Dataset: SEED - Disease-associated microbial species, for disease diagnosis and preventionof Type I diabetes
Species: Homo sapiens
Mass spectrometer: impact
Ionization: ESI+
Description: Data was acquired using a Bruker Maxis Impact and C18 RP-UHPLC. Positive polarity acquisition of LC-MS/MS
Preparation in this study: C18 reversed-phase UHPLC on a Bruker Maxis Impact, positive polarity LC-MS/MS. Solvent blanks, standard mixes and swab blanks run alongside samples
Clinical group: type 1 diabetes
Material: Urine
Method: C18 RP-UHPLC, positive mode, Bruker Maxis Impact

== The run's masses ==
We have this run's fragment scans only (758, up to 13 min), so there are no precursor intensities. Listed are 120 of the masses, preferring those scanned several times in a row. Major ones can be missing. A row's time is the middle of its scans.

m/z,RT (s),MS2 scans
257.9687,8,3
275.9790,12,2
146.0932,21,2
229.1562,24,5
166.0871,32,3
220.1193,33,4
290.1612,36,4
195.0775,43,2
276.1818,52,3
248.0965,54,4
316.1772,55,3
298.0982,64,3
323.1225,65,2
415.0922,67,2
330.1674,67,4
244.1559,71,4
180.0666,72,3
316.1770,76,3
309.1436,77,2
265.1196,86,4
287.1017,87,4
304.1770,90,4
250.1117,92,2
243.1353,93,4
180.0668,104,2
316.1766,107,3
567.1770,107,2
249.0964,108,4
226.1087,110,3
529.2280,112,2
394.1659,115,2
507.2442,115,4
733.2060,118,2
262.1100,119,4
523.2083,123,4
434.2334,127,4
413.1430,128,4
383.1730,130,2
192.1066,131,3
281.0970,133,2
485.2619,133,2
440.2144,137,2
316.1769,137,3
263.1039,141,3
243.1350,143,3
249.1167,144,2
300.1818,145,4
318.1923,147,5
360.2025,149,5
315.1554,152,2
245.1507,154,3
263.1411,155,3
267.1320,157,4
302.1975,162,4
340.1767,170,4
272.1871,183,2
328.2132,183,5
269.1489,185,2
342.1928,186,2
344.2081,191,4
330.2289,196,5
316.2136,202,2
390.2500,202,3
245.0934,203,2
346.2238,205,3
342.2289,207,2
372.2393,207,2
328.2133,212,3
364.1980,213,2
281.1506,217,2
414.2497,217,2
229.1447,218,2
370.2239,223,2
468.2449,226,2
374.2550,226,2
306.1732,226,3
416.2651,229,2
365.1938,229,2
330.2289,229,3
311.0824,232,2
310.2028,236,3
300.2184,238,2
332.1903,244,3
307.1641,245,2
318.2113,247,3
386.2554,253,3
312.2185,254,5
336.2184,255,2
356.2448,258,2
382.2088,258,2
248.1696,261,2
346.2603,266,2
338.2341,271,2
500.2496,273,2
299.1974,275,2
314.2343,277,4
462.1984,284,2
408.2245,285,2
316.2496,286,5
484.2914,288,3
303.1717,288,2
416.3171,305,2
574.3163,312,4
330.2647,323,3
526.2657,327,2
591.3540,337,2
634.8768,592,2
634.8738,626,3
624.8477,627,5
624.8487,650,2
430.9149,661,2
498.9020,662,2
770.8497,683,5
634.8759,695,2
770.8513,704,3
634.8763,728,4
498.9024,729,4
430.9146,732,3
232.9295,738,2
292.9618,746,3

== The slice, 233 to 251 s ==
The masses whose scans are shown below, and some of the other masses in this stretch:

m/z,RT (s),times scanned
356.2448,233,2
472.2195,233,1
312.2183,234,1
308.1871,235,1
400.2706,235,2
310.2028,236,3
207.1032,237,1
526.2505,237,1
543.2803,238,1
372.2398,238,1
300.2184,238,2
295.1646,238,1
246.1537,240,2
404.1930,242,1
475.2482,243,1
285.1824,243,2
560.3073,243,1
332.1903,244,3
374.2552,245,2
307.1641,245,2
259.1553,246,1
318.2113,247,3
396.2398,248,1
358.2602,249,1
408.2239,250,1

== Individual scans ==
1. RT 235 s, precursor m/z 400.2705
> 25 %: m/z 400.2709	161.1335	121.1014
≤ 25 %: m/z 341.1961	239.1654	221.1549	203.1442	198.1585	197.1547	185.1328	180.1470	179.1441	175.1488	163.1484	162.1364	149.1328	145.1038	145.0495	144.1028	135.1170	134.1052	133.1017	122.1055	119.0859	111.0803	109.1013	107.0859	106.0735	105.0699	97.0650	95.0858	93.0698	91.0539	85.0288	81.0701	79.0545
A weak lead: CAR 14:2;O2, C21H37NO6, [M+H]+.
Peaks: 400.2709 C21H38NO6+ precursor; 221.1549 C14H21O2+; 197.1547 C12H21O2+; 179.1441 C12H19O+; 161.1335 C12H17+; 144.1028 C7H14NO2+; 135.1170 C10H15+; 133.1017 C10H13+; 121.1014 C9H13+; 119.0859 C9H11+; 105.0699 C8H9+; 97.0650 C6H9O+; 95.0858 C7H11+; 93.0698 C7H9+; 81.0701 C6H9+

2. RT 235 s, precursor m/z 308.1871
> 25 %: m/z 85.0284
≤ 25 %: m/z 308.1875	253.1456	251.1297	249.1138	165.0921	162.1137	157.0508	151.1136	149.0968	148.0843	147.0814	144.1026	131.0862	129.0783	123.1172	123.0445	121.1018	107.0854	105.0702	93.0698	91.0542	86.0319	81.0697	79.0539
The ion is C17H26NO4+. Class: Fatty Acyls.
Peaks: 308.1875 C17H26NO4+ precursor; 251.1297 C14H19O4+ (C3H7N lost); 249.1138 C14H17O4+ (C3H9N lost); 165.0921 C10H13O2+; 157.0508 C7H9O4+; 149.0968 C10H13O+; 147.0814 C10H11O+; 144.1026 C7H14NO2+; 123.1172 C9H15+; 121.1018 C9H13+; 105.0702 C8H9+; 93.0698 C7H9+; 85.0284 C4H5O2+; 81.0697 C6H9+; 79.0539 C6H7+

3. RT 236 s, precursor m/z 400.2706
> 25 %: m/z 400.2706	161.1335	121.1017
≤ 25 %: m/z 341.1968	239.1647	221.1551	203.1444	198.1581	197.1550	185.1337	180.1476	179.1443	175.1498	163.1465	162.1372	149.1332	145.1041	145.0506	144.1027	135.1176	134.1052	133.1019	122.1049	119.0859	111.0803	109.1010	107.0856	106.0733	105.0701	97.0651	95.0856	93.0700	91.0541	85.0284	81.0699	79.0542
A weak lead: CAR 14:2;O2, C21H37NO6, [M+H]+.
Peaks: 400.2706 C21H38NO6+ precursor; 221.1551 C14H21O2+; 197.1550 C12H21O2+; 179.1443 C12H19O+; 161.1335 C12H17+; 144.1027 C7H14NO2+; 135.1176 C10H15+; 133.1019 C10H13+; 121.1017 C9H13+; 119.0859 C9H11+; 105.0701 C8H9+; 97.0651 C6H9O+; 95.0856 C7H11+; 93.0700 C7H9+; 85.0284 C4H5O2+; 81.0699 C6H9+; 79.0542 C6H7+

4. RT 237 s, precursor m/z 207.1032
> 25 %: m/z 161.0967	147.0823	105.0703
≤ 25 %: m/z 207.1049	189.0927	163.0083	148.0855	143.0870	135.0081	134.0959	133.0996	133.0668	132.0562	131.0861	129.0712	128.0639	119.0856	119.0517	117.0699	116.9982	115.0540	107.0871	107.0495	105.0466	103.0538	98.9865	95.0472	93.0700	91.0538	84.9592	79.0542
The ion is C12H15O3+. Much of the strong signal is not assigned to this ion.

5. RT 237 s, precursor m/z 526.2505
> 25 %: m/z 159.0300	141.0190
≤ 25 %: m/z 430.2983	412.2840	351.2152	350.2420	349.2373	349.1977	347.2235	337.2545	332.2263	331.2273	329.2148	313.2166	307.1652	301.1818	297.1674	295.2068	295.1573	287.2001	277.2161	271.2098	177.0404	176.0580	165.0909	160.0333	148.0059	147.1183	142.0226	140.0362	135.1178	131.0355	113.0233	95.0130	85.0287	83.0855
Likely formula C22H36O13 ([M+NH4]+, ion C22H40NO13+).
Peaks: 349.2373 C21H33O4+; 331.2273 C21H31O3+; 177.0404 C6H9O6+; 159.0300 C6H7O5+; 141.0190 C6H5O4+; 113.0233 C5H5O3+; 85.0287 C4H5O2+

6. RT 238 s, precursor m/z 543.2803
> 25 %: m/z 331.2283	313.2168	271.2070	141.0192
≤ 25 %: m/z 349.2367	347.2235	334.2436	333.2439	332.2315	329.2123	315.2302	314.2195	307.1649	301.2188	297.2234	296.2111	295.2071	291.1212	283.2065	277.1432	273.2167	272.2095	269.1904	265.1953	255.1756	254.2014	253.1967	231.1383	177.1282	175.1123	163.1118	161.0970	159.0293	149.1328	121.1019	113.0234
Likely formula C27H42O11 ([M+H]+, ion C27H43O11+). Class: Steroids and steroid derivatives.
Peaks: 349.2367 C21H33O4+; 347.2235 C21H31O4+; 333.2439 C21H33O3+; 331.2283 C21H31O3+; 313.2168 C21H29O2+; 295.2071 C21H27O+; 283.2065 C20H27O+; 277.1432 C16H21O4+; 271.2070 C19H27O+; 269.1904 C19H25O+; 253.1967 C19H25+; 175.1123 C12H15O+; 161.0970 C11H13O+; 159.0293 C6H7O5+; 149.1328 C11H17+; 141.0192 C6H5O4+
Candidates for C27H42O11 [M+H]+, with the chance of each: 0.23 CC12CCC(OC3OC(C(=O)O)C(O)C(O)C3O)CC1CCC1C2C(=O)CC2(C)C1CCC2(O)C(O)CO; 0.13 Cortolone-3-glucuronide, CC12CC(OC3OC(C(=O)O)C(O)C(O)C3O)CCC1CCC1C2C(=O)CC2(C)C1CCC2(O)C(O)CO; 0.05 CC12CCC(O)CC1CCC1C2C(O)CC2(C)C1CCC2(O)C(=O)COC1OC(C(=O)O)C(O)C(O)C1O; 0.59 something else

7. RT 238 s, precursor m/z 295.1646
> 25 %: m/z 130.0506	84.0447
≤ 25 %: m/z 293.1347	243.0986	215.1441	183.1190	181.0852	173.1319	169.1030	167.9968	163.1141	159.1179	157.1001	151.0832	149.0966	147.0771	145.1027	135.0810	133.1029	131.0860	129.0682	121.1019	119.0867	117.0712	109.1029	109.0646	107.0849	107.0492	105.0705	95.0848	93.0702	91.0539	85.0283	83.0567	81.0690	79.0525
A weak lead: FA 10:3 amide of glutamine, C15H22N2O4, [M+H]+.
Peaks: 159.1179 C12H15+; 149.0966 C10H13O+; 147.0771 C5H11N2O3+; 145.1027 C11H13+; 135.0810 C9H11O+; 131.0860 C10H11+; 130.0506 C5H8NO3+; 121.1019 C9H13+; 119.0867 C9H11+; 117.0712 C9H9+; 109.0646 C7H9O+; 107.0849 C8H11+; 107.0492 C7H7O+; 105.0705 C8H9+; 93.0702 C7H9+; 91.0539 C7H7+; 85.0283 C4H5O2+; 84.0447 C4H6NO+

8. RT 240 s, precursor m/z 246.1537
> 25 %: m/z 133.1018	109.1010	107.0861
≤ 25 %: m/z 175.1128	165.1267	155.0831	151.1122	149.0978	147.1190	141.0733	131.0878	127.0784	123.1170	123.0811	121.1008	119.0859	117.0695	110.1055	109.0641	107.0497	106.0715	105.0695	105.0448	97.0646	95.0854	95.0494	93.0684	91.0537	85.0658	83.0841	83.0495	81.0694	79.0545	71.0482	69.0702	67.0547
The ion is C12H24NO2S+.
Peaks: 151.1122 C10H15O+; 133.1018 C10H13+; 123.1170 C9H15+; 121.1008 C9H13+; 109.1010 C8H13+; 107.0861 C8H11+; 105.0695 C8H9+; 97.0646 C6H9O+; 91.0537 C7H7+; 85.0658 C5H9O+; 81.0694 C6H9+; 79.0545 C6H7+; 67.0547 C5H7+

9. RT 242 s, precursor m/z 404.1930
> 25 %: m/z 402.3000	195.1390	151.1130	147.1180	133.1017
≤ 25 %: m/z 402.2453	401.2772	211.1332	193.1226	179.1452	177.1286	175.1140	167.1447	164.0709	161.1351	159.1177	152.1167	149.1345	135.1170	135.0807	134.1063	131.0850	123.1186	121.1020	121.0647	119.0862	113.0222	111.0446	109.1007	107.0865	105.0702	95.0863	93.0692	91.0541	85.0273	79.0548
Ion formula probably C18H30NO9+.
Peaks: 211.1332 C12H19O3+; 195.1390 C12H19O2+; 193.1226 C12H17O2+; 177.1286 C12H17O+; 164.0709 C9H10NO2+; 159.1177 C12H15+; 151.1130 C10H15O+; 147.1180 C11H15+; 135.1170 C10H15+; 135.0807 C9H11O+; 133.1017 C10H13+; 131.0850 C10H11+; 121.1020 C9H13+; 121.0647 C8H9O+; 119.0862 C9H11+; 111.0446 C6H7O2+; 109.1007 C8H13+; 107.0865 C8H11+; 105.0702 C8H9+; 95.0863 C7H11+; 93.0692 C7H9+; 91.0541 C7H7+; 79.0548 C6H7+

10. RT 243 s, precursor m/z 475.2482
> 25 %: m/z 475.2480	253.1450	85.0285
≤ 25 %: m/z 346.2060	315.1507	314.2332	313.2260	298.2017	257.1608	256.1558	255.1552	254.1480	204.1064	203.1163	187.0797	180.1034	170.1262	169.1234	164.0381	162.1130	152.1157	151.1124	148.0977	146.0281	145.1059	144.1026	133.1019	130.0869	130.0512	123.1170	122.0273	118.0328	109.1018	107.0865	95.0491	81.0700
Likely formula C22H38N2O7S ([M+H]+, ion C22H39N2O7S+).
Peaks: 475.2480 C22H39N2O7S+ precursor; 346.2060 C17H32NO4S+; 314.2332 C17H32NO4+; 298.2017 C16H28NO4+; 256.1558 C13H22NO4+; 253.1450 C14H21O4+; 204.1064 C9H18NO2S+; 180.1034 C10H14NO2+; 169.1234 C10H17O2+; 164.0381 C5H10NO3S+; 151.1124 C10H15O+; 148.0977 C6H14NO3+; 146.0281 C5H8NO2S+; 144.1026 C7H14NO2+; 133.1019 C10H13+; 130.0869 C6H12NO2+; 130.0512 C5H8NO3+; 123.1170 C9H15+; 122.0273 C3H8NO2S+; 109.1018 C8H13+; 85.0285 C4H5O2+
Candidates for C22H38N2O7S [M+H]+, with the chance of each: 0.17 CCCCCC=CC(CC(=O)OC(CC(=O)[O-])C[N+](C)(C)C)SCC(NC(C)=O)C(=O)O (in silico); 0.83 something else

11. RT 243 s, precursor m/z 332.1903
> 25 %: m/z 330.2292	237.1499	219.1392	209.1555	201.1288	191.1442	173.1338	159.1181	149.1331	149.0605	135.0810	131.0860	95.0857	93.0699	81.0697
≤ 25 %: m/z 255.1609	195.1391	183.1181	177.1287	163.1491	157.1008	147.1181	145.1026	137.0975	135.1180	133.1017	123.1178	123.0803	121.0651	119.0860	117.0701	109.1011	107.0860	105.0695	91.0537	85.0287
Ion formula probably C16H30NO4S+. A better scan would help confirm this.
Peaks: 255.1609 C14H23O4+ (C2H7NS lost); 237.1499 C14H21O3+; 219.1392 C14H19O2+; 209.1555 C13H21O2+; 201.1288 C14H17O+; 195.1391 C12H19O2+; 191.1442 C13H19O+; 183.1181 C14H15+; 177.1287 C12H17O+; 173.1338 C13H17+; 163.1491 C12H19+; 159.1181 C12H15+; 157.1008 C12H13+; 149.1331 C11H17+; 149.0605 C9H9O2+; 147.1181 C11H15+; 145.1026 C11H13+; 137.0975 C9H13O+; 135.1180 C10H15+; 135.0810 C9H11O+; 133.1017 C10H13+; 131.0860 C10H11+; 123.1178 C9H15+; 123.0803 C8H11O+; 121.0651 C8H9O+; 119.0860 C9H11+; 117.0701 C9H9+; 109.1011 C8H13+; 107.0860 C8H11+; 105.0695 C8H9+; 95.0857 C7H11+; 93.0699 C7H9+; 91.0537 C7H7+; 85.0287 C4H5O2+; 81.0697 C6H9+

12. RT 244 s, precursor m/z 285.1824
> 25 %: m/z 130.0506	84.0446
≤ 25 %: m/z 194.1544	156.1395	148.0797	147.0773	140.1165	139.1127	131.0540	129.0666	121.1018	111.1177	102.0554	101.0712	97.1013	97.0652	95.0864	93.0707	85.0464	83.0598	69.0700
The ion is C14H25N2O4+. Class: Carboxylic acids and derivatives.
Peaks: 156.1395 C9H18NO+; 147.0773 C5H11N2O3+; 139.1127 C9H15O+; 130.0506 C5H8NO3+; 129.0666 C5H9N2O2+; 101.0712 C4H9N2O+; 84.0446 C4H6NO+

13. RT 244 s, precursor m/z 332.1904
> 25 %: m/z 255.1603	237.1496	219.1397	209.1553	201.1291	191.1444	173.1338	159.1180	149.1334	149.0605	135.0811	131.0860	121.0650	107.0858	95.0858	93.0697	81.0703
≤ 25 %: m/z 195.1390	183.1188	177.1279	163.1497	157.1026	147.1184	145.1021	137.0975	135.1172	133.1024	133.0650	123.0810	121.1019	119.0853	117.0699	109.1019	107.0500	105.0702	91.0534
Ion formula probably C16H30NO4S+. A better scan would help confirm this.
Peaks: 255.1603 C14H23O4+ (C2H7NS lost); 237.1496 C14H21O3+; 219.1397 C14H19O2+; 209.1553 C13H21O2+; 201.1291 C14H17O+; 195.1390 C12H19O2+; 191.1444 C13H19O+; 177.1279 C12H17O+; 173.1338 C13H17+; 159.1180 C12H15+; 157.1026 C12H13+; 149.1334 C11H17+; 149.0605 C9H9O2+; 145.1021 C11H13+; 137.0975 C9H13O+; 135.1172 C10H15+; 135.0811 C9H11O+; 133.1024 C10H13+; 133.0650 C9H9O+; 131.0860 C10H11+; 123.0810 C8H11O+; 121.1019 C9H13+; 121.0650 C8H9O+; 119.0853 C9H11+; 117.0699 C9H9+; 109.1019 C8H13+; 107.0858 C8H11+; 107.0500 C7H7O+; 105.0702 C8H9+; 95.0858 C7H11+; 93.0697 C7H9+; 81.0703 C6H9+

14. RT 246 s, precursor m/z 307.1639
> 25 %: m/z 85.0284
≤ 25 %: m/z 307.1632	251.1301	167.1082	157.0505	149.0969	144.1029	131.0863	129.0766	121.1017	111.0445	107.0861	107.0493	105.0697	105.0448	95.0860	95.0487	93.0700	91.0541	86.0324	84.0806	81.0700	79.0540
The ion is C14H24N2NaO4+. Class: Carboxylic acids and derivatives. This ion alone may not settle the call.
Peaks: 307.1632 C14H24N2NaO4+ precursor; 149.0969 C10H13O+; 144.1029 C7H14NO2+; 131.0863 C10H11+; 121.1017 C9H13+; 107.0493 C7H7O+; 93.0700 C7H9+; 85.0284 C4H5O2+; 79.0540 C6H7+

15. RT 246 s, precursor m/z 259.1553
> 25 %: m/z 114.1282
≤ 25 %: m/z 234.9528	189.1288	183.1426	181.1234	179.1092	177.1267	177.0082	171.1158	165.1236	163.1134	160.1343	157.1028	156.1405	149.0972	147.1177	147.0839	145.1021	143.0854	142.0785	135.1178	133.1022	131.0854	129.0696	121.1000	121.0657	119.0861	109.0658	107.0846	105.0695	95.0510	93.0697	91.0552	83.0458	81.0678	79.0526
Ion formula probably C13H23O5+. The call may need more than this one scan. Much of the strong signal is not assigned to this ion.

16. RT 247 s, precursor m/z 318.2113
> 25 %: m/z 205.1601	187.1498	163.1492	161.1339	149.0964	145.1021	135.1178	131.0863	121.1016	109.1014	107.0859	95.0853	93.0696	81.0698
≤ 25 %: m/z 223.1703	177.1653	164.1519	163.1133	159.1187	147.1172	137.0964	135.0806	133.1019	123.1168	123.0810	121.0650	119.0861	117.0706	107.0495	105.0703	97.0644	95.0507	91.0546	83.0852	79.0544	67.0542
Ion formula probably C16H32NO3S+.
Peaks: 223.1703 C14H23O2+; 205.1601 C14H21O+; 177.1653 C13H21+; 163.1492 C12H19+; 161.1339 C12H17+; 149.0964 C10H13O+; 147.1172 C11H15+; 145.1021 C11H13+; 137.0964 C9H13O+; 135.1178 C10H15+; 135.0806 C9H11O+; 133.1019 C10H13+; 131.0863 C10H11+; 123.1168 C9H15+; 123.0810 C8H11O+; 121.1016 C9H13+; 121.0650 C8H9O+; 119.0861 C9H11+; 117.0706 C9H9+; 109.1014 C8H13+; 107.0859 C8H11+; 107.0495 C7H7O+; 105.0703 C8H9+; 97.0644 C6H9O+; 95.0853 C7H11+; 93.0696 C7H9+; 91.0546 C7H7+; 83.0852 C6H11+; 81.0698 C6H9+; 79.0544 C6H7+; 67.0542 C5H7+

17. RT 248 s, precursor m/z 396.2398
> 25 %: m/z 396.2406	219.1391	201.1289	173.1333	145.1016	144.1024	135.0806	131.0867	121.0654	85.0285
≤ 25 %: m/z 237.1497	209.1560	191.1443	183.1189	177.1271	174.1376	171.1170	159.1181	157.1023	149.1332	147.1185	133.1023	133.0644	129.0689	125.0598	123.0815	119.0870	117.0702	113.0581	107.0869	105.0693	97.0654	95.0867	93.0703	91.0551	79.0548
Fragments are those of a acylcarnitine. Mass fits CAR 14:4;O2, C21H33NO6, as [M+H]+. Only the carbons, unsaturation and extra oxygens of the chain are known.
Peaks: 396.2406 C21H34NO6+ precursor; 237.1497 C14H21O3+; 219.1391 C14H19O2+; 201.1289 C14H17O+; 191.1443 C13H19O+; 177.1271 C12H17O+; 173.1333 C13H17+; 171.1170 C13H15+; 159.1181 C12H15+; 157.1023 C12H13+; 149.1332 C11H17+; 145.1016 C11H13+; 144.1024 C7H14NO2+; 135.0806 C9H11O+; 133.1023 C10H13+; 133.0644 C9H9O+; 131.0867 C10H11+; 125.0598 C7H9O2+; 123.0815 C8H11O+; 121.0654 C8H9O+; 117.0702 C9H9+; 105.0693 C8H9+; 97.0654 C6H9O+; 95.0867 C7H11+; 93.0703 C7H9+; 91.0551 C7H7+; 85.0285 C4H5O2+; 79.0548 C6H7+

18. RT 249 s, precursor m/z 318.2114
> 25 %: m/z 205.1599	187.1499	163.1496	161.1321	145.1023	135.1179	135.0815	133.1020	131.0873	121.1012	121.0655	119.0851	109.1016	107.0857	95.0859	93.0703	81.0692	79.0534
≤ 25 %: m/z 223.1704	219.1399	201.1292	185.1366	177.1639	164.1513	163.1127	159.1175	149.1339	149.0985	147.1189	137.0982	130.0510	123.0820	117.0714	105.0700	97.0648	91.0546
Ion formula probably C16H32NO3S+.
Peaks: 223.1704 C14H23O2+; 205.1599 C14H21O+; 185.1366 C11H21S+; 177.1639 C13H21+; 163.1496 C12H19+; 163.1127 C11H15O+; 161.1321 C12H17+; 159.1175 C12H15+; 149.1339 C11H17+; 145.1023 C11H13+; 135.1179 C10H15+; 135.0815 C9H11O+; 133.1020 C10H13+; 121.1012 C9H13+; 121.0655 C8H9O+; 119.0851 C9H11+; 109.1016 C8H13+; 107.0857 C8H11+; 105.0700 C8H9+; 97.0648 C6H9O+; 95.0859 C7H11+; 93.0703 C7H9+; 91.0546 C7H7+; 81.0692 C6H9+

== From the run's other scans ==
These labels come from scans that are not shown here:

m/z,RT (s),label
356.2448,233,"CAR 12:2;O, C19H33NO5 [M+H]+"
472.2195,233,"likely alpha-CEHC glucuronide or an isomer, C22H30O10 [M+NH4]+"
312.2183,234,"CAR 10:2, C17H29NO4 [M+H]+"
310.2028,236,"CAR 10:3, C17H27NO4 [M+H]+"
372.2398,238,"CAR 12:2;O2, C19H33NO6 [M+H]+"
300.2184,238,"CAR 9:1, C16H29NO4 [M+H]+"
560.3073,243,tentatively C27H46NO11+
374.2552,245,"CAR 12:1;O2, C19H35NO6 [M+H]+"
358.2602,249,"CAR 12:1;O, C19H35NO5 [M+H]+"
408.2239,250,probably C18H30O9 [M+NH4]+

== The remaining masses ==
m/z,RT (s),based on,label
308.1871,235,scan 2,C17H26NO4+
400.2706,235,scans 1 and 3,"tentatively CAR 14:2;O2, C21H37NO6 [M+H]+"
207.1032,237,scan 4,probably C12H15O3+ (the spectrum may be mixed)
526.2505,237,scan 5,probably C22H36O13 [M+NH4]+
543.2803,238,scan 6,probably C27H42O11 [M+H]+
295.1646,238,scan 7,"tentatively FA 10:3 amide of glutamine, C15H22N2O4 [M+H]+"
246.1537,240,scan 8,C12H24NO2S+
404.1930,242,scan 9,tentatively C18H30NO9+
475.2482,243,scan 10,probably C22H38N2O7S [M+H]+
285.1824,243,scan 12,C14H25N2O4+
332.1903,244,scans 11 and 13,tentatively C16H30NO4S+
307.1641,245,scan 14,probably C14H24N2NaO4+
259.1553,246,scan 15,tentatively C13H23O5+ (the spectrum may be mixed)
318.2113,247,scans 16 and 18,tentatively C16H32NO3S+
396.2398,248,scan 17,"CAR 14:4;O2, C21H33NO6 [M+H]+"